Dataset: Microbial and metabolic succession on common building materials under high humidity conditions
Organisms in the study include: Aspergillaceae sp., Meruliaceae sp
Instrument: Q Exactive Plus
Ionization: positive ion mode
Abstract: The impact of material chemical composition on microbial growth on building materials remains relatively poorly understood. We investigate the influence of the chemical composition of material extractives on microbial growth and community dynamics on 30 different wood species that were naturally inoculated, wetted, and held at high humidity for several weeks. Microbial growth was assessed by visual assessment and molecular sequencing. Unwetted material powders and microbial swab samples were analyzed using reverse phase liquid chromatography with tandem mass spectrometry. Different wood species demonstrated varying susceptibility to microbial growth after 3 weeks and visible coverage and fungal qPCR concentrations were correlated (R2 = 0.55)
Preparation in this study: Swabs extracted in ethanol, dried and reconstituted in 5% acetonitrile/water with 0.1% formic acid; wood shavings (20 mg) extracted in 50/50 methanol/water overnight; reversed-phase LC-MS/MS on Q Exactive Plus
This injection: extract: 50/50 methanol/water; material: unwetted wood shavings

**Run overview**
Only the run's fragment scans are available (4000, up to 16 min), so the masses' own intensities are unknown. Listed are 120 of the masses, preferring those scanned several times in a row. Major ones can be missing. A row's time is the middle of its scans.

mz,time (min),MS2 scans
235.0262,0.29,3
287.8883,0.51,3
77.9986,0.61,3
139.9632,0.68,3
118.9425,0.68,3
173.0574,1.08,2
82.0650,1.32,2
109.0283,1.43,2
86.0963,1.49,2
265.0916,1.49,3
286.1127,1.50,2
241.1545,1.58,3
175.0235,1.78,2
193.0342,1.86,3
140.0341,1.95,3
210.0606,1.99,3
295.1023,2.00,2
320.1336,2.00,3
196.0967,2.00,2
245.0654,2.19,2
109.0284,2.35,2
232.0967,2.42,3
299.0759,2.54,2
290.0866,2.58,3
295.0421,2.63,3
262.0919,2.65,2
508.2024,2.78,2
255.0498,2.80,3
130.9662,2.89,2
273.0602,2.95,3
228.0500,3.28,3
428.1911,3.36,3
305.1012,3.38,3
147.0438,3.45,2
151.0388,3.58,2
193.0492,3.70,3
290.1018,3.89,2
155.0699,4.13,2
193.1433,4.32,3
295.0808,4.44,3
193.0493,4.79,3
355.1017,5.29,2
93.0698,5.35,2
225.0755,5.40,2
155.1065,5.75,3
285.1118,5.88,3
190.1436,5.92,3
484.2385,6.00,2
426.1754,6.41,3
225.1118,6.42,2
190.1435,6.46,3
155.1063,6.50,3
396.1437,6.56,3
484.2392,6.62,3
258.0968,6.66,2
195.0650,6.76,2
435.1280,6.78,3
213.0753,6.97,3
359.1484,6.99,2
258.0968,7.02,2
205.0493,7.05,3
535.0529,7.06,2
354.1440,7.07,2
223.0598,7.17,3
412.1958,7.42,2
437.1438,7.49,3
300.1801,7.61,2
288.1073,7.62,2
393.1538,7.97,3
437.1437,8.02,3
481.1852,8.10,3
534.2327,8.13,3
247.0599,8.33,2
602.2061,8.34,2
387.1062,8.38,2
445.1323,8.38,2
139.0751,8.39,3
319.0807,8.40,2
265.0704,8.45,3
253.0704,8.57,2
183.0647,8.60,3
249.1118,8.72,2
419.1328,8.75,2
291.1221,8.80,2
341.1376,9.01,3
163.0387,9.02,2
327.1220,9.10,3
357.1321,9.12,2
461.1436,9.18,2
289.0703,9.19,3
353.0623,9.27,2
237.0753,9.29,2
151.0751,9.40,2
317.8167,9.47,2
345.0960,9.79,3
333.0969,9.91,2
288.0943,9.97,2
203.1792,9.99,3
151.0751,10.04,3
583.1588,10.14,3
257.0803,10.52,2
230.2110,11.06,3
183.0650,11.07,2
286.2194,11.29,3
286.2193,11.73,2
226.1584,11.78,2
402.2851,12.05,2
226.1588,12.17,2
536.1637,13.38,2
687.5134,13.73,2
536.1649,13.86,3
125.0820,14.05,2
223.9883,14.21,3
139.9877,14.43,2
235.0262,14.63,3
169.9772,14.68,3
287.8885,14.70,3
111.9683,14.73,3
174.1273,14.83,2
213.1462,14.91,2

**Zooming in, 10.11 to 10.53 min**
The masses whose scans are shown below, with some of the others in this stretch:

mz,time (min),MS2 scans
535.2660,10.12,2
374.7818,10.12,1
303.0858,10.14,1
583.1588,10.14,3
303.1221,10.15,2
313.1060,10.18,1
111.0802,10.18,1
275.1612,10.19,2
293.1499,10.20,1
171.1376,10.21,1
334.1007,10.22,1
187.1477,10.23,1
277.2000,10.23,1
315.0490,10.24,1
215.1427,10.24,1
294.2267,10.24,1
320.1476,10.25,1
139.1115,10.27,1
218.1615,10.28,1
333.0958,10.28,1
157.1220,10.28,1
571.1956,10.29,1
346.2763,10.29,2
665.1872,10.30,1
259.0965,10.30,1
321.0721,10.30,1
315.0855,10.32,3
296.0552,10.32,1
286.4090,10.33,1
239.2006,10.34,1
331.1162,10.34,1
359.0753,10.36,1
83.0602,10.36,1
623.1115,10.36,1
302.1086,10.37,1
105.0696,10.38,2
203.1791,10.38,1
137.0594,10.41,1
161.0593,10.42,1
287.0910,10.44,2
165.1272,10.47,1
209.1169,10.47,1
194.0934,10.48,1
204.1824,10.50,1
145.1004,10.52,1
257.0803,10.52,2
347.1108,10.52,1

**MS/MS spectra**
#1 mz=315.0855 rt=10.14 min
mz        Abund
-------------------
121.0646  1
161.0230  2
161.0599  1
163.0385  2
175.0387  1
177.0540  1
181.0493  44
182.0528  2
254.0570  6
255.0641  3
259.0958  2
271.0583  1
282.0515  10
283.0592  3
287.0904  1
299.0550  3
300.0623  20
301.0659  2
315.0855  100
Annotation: The ion is C17H15O6+. Confidence 1.00.
Peak formulas, by exact mass: 163.0385 C9H7O3+ | 181.0493 C9H9O4+ | 254.0570 C15H10O4+• | 255.0641 C15H11O4+ | 282.0515 C16H10O5+• | 283.0592 C16H11O5+ | 299.0550 C16H11O6+ | 300.0623 C16H12O6+• | 315.0855 C17H15O6+ precursor

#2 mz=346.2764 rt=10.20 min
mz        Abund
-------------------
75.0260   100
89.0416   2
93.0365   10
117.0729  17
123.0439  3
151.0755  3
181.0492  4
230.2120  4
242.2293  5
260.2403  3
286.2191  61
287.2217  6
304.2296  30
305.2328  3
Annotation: Best ion formula, uncertain: C19H40NO2S+. This ion alone may not settle the call. Confidence 0.69.
Peak formulas, by exact mass: 75.0260 C3H7S+ | 93.0365 C3H9OS+ | 117.0729 C6H13S+ | 286.2191 C16H32NOS+ | 304.2296 C16H34NO2S+

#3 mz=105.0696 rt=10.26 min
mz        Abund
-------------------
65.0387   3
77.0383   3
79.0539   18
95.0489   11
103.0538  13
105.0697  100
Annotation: The ion is C8H9+. May be an in-source fragment. Confidence 1.00.
Peak formulas, by exact mass: 65.0387 C5H5+ | 77.0383 C6H5+ | 79.0539 C6H7+ | 105.0697 C8H9+ precursor

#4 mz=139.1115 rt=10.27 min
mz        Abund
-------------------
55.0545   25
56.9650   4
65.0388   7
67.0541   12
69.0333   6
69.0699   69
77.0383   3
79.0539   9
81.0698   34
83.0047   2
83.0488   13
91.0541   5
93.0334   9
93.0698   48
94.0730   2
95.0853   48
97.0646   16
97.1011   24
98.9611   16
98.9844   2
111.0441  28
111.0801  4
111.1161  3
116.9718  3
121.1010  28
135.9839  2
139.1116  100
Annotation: The ion is C9H15O+. Confidence 1.00.
Peak formulas, by exact mass: 55.0545 C4H7+ | 65.0388 C5H5+ | 67.0541 C5H7+ | 69.0333 C4H5O+ | 69.0699 C5H9+ | 77.0383 C6H5+ | 79.0539 C6H7+ | 81.0698 C6H9+ | 83.0488 C5H7O+ | 91.0541 C7H7+ | 93.0698 C7H9+ | 95.0853 C7H11+ | 97.0646 C6H9O+ | 97.1011 C7H13+ | 111.0801 C7H11O+ | 111.1161 C8H15+ | 121.1010 C9H13+ | 139.1116 C9H15O+ precursor

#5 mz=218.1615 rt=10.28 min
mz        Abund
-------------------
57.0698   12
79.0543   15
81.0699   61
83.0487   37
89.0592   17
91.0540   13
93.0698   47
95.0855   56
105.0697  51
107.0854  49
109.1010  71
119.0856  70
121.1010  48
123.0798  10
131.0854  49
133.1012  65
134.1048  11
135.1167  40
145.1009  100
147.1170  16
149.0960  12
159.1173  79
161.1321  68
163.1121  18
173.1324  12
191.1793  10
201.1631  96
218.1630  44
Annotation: Fragments with one fitting formula: 135.1167 C10H15+, 121.1010 C9H13+, 109.1010 C8H13+, 107.0854 C8H11+, 95.0855 C7H11+, 93.0698 C7H9+, 81.0699 C6H9+, 79.0543 C6H7+, 57.0698 C4H9+.

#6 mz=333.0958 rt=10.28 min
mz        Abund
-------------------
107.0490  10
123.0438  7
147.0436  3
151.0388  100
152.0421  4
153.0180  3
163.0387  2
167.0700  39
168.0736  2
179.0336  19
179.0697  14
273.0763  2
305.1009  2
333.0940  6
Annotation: The ion is C17H17O7+. Confidence 1.00. Likely class: Isoflavonoids.
Peak formulas, by exact mass: 107.0490 C7H7O+ | 123.0438 C7H7O2+ | 151.0388 C8H7O3+ | 167.0700 C9H11O3+ | 179.0336 C9H7O4+ | 179.0697 C10H11O3+ | 333.0940 C17H17O7+ precursor

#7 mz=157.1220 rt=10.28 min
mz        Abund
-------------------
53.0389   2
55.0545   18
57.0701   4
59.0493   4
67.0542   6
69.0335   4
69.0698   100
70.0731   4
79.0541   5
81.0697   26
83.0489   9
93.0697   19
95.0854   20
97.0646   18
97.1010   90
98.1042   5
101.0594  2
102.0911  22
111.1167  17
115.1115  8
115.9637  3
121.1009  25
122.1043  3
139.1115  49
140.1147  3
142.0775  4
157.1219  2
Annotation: The ion is C9H17O2+. Confidence 1.00. Likely class: Lactones.
Peak formulas, by exact mass: 55.0545 C4H7+ | 57.0701 C4H9+ | 67.0542 C5H7+ | 69.0335 C4H5O+ | 69.0698 C5H9+ | 79.0541 C6H7+ | 81.0697 C6H9+ | 83.0489 C5H7O+ | 93.0697 C7H9+ | 95.0854 C7H11+ | 97.0646 C6H9O+ | 97.1010 C7H13+ | 111.1167 C8H15+ | 115.1115 C7H15O+ | 121.1009 C9H13+ | 139.1115 C9H15O+ | 157.1219 C9H17O2+ precursor

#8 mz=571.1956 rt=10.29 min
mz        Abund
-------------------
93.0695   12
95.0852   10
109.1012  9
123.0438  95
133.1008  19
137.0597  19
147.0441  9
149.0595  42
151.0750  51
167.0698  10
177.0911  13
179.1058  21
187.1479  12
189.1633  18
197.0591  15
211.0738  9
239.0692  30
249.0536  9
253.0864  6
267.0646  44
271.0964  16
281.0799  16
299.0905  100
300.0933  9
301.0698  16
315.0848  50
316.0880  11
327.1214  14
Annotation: Ranked ion formulas (unconfirmed): C33H31O9+, score 0.64. If right, neutral C33H30O9, [M+H]+. Under C33H31O9+: fragments: 327.1214 C19H19O5+, 315.0848 C17H15O6+, 301.0698 C16H13O6+, 299.0905 C17H15O5+, 281.0799 C17H13O4+, 271.0964 C16H15O4+, 267.0646 C16H11O4+, 253.0864 C16H13O3+, 249.0536 C16H9O3+, 239.0692 C15H11O3+, 197.0591 C13H9O2+, 189.1633 C14H21+, 187.1479 C14H19+, 179.1058 C11H15O2+, 177.0911 C11H13O2+, 167.0698 C9H11O3+, 151.0750 C9H11O2+, 149.0595 C9H9O2+, 147.0441 C9H7O2+, 137.0597 C8H9O2+, 133.1008 C10H13+, 123.0438 C7H7O2+, 109.1012 C8H13+, 95.0852 C7H11+, 93.0695 C7H9+.

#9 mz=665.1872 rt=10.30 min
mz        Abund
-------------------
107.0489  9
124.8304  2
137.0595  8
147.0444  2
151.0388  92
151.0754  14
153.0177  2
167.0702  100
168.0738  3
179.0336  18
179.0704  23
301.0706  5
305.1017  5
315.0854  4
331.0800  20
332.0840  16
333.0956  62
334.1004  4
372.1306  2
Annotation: Possibly a dimer of the ion at 333.0956. Ranked ion formulas (unconfirmed): C22H37N2O21+, score 0.15. Fragments with one fitting formula: 107.0489 C7H7O+.

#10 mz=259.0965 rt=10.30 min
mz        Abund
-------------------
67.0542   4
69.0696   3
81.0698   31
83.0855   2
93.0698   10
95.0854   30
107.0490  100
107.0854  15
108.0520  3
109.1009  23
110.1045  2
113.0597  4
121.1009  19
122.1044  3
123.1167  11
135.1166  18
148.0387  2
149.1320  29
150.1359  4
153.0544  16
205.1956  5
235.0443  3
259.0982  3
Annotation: Best ion formula, uncertain: C15H15O4+. Confidence 0.83.
Candidates for C15H14O4 [M+H]+, with the chance of each: Davidigenin, O=C(CCc1ccc(O)cc1)c1ccc(O)cc1O: 11% | 1-(2,5-dihydroxyphenyl)-3-(3-hydroxyphenyl)propan-1-one, O=C(CCc1cccc(O)c1)c1cc(O)ccc1O: 4% | other: 85%
Peak formulas, by exact mass: 81.0698 C6H9+ | 93.0698 C7H9+ | 95.0854 C7H11+ | 107.0490 C7H7O+ | 107.0854 C8H11+ | 153.0544 C8H9O3+ | 259.0982 C15H15O4+ precursor

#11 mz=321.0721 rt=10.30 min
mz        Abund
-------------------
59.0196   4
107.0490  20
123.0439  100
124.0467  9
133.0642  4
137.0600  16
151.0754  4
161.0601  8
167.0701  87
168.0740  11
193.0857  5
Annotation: Ranked ion formulas (unconfirmed): C14H13N2O7+, score 0.58. If right, neutral C14H12N2O7, [M+H]+. Under C14H13N2O7+: peaks explained: 193.0857 C11H13O3+, 161.0601 C10H9O2+, 137.0600 C8H9O2+, 133.0642 C9H9O+, 123.0439 C7H7O2+, 107.0490 C7H7O+.

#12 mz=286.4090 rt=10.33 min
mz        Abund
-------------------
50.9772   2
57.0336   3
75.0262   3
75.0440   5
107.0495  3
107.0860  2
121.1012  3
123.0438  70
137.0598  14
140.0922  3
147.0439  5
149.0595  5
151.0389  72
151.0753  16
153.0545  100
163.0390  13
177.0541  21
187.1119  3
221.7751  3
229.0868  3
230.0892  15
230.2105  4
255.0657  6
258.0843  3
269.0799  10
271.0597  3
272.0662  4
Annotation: Unassigned.

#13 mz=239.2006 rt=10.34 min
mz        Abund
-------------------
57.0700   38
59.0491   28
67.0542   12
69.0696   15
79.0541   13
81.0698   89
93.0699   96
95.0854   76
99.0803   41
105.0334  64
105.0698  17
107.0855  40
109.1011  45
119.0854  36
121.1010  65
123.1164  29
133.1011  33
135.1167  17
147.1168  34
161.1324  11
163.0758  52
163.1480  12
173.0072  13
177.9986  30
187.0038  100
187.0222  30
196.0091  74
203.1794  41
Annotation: Ion C15H27O2+, likely [M+H]+ of C15H26O2; structure open. Confidence 0.92.
Peak formulas, by exact mass: 57.0700 C4H9+ | 59.0491 C3H7O+ | 67.0542 C5H7+ | 69.0696 C5H9+ | 79.0541 C6H7+ | 81.0698 C6H9+ | 93.0699 C7H9+ | 95.0854 C7H11+ | 99.0803 C6H11O+ | 105.0698 C8H9+ | 107.0855 C8H11+ | 109.1011 C8H13+ | 119.0854 C9H11+ | 121.1010 C9H13+ | 123.1164 C9H15+ | 135.1167 C10H15+ | 161.1324 C12H17+ | 163.1480 C12H19+ | 203.1794 C15H23+

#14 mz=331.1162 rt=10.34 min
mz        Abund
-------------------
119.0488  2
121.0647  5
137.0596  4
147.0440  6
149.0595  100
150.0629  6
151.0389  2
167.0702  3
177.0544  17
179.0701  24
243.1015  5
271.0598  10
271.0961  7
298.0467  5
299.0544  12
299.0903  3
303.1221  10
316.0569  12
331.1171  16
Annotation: Ion C18H19O6+, likely [M+H]+ of C18H18O6; structure open. Confidence 0.93.
Peak formulas, by exact mass: 121.0647 C8H9O+ | 137.0596 C8H9O2+ | 147.0440 C9H7O2+ | 149.0595 C9H9O2+ | 177.0544 C10H9O3+ | 179.0701 C10H11O3+ | 243.1015 C15H15O3+ | 271.0598 C15H11O5+ | 271.0961 C16H15O4+ | 303.1221 C17H19O5+ | 331.1171 C18H19O6+ precursor

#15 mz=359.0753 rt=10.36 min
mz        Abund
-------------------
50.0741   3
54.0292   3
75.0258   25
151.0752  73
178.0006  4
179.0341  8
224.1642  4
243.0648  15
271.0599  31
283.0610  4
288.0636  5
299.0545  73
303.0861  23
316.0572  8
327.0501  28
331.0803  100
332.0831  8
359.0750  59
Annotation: The ion is C18H15O8+. Confidence 0.91.
Peak formulas, by exact mass: 179.0341 C9H7O4+ | 243.0648 C14H11O4+ | 271.0599 C15H11O5+ | 283.0610 C16H11O5+ | 299.0545 C16H11O6+ | 303.0861 C16H15O6+ | 327.0501 C17H11O7+ | 331.0803 C17H15O7+ | 359.0750 C18H15O8+ precursor

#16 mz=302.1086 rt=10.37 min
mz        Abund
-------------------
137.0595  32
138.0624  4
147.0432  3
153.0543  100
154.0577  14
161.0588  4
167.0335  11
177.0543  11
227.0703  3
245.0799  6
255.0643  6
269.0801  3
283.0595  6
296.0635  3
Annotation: Unknown.

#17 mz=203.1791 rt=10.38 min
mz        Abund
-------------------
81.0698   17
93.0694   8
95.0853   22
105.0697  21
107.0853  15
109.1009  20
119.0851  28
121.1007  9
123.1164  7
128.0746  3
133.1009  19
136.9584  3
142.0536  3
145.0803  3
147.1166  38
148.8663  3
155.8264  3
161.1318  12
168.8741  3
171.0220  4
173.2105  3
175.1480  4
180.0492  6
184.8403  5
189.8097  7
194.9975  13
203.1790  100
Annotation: Comes out with scan 13, and together they fit one molecule, C15H26O2, as [M+H]+ there and [M+H-2H2O]+ here. The ion is then C15H23+.
Peak formulas, by exact mass: 81.0698 C6H9+ | 93.0694 C7H9+ | 95.0853 C7H11+ | 105.0697 C8H9+ | 107.0853 C8H11+ | 109.1009 C8H13+ | 119.0851 C9H11+ | 121.1007 C9H13+ | 123.1164 C9H15+ | 133.1009 C10H13+ | 147.1166 C11H15+ | 161.1318 C12H17+ | 175.1480 C13H19+ | 203.1790 C15H23+ precursor

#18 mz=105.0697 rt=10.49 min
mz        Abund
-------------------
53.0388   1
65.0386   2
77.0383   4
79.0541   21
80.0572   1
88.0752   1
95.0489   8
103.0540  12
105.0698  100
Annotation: The ion is C8H9+. Confidence 1.00.
Peak formulas, by exact mass: 53.0388 C4H5+ | 65.0386 C5H5+ | 77.0383 C6H5+ | 79.0541 C6H7+ | 105.0698 C8H9+ precursor

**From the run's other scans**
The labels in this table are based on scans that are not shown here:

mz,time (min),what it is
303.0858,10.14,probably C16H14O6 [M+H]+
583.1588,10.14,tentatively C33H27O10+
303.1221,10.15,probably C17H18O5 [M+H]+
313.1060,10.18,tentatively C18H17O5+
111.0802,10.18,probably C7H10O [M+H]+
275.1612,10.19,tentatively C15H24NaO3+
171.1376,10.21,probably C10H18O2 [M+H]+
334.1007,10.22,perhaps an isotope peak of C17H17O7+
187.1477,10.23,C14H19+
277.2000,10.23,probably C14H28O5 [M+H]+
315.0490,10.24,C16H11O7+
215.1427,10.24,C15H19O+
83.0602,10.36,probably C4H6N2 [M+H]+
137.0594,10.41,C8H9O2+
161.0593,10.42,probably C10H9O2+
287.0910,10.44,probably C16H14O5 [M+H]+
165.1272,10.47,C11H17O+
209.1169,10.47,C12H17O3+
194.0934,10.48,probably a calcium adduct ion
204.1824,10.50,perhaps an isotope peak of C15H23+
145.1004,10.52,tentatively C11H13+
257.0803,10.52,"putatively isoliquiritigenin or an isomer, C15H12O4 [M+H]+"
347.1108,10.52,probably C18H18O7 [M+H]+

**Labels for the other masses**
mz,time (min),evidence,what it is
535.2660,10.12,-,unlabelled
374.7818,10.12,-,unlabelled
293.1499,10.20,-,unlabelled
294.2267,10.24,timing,probably [M+NH4]+ of the molecule that gives 277.2000 (C14H28O5)
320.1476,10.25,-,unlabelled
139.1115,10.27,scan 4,C9H15O+
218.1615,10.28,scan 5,unlabelled
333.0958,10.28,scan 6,C17H17O7+
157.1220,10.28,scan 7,C9H17O2+
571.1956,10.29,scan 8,unlabelled
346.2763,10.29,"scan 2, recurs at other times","tentatively C19H40NO2S+ (perhaps background, or a peak's tail)"
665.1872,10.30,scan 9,unlabelled
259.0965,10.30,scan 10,tentatively C15H15O4+
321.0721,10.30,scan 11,unlabelled
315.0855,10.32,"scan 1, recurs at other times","C17H15O6+ (perhaps background, or a peak's tail)"
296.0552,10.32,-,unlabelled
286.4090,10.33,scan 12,unlabelled
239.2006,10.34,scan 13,probably C15H26O2 [M+H]+
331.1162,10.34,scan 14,probably C18H18O6 [M+H]+
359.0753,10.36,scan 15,C18H15O8+
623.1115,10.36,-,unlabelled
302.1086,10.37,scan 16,unlabelled
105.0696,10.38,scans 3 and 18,C8H9+
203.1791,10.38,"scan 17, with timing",probably [M+H-2H2O]+ of the molecule that gives 239.2006 (C15H26O2)

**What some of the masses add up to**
- At 10.23 min, 2 masses probably come from one molecule, C14H28O5: 277.2000 [M+H]+ and 294.2267 [M+NH4]+.
- At 10.34 min, 2 masses probably come from one molecule, C15H26O2: 239.2006 [M+H]+ and 203.1791 [M+H-2H2O]+.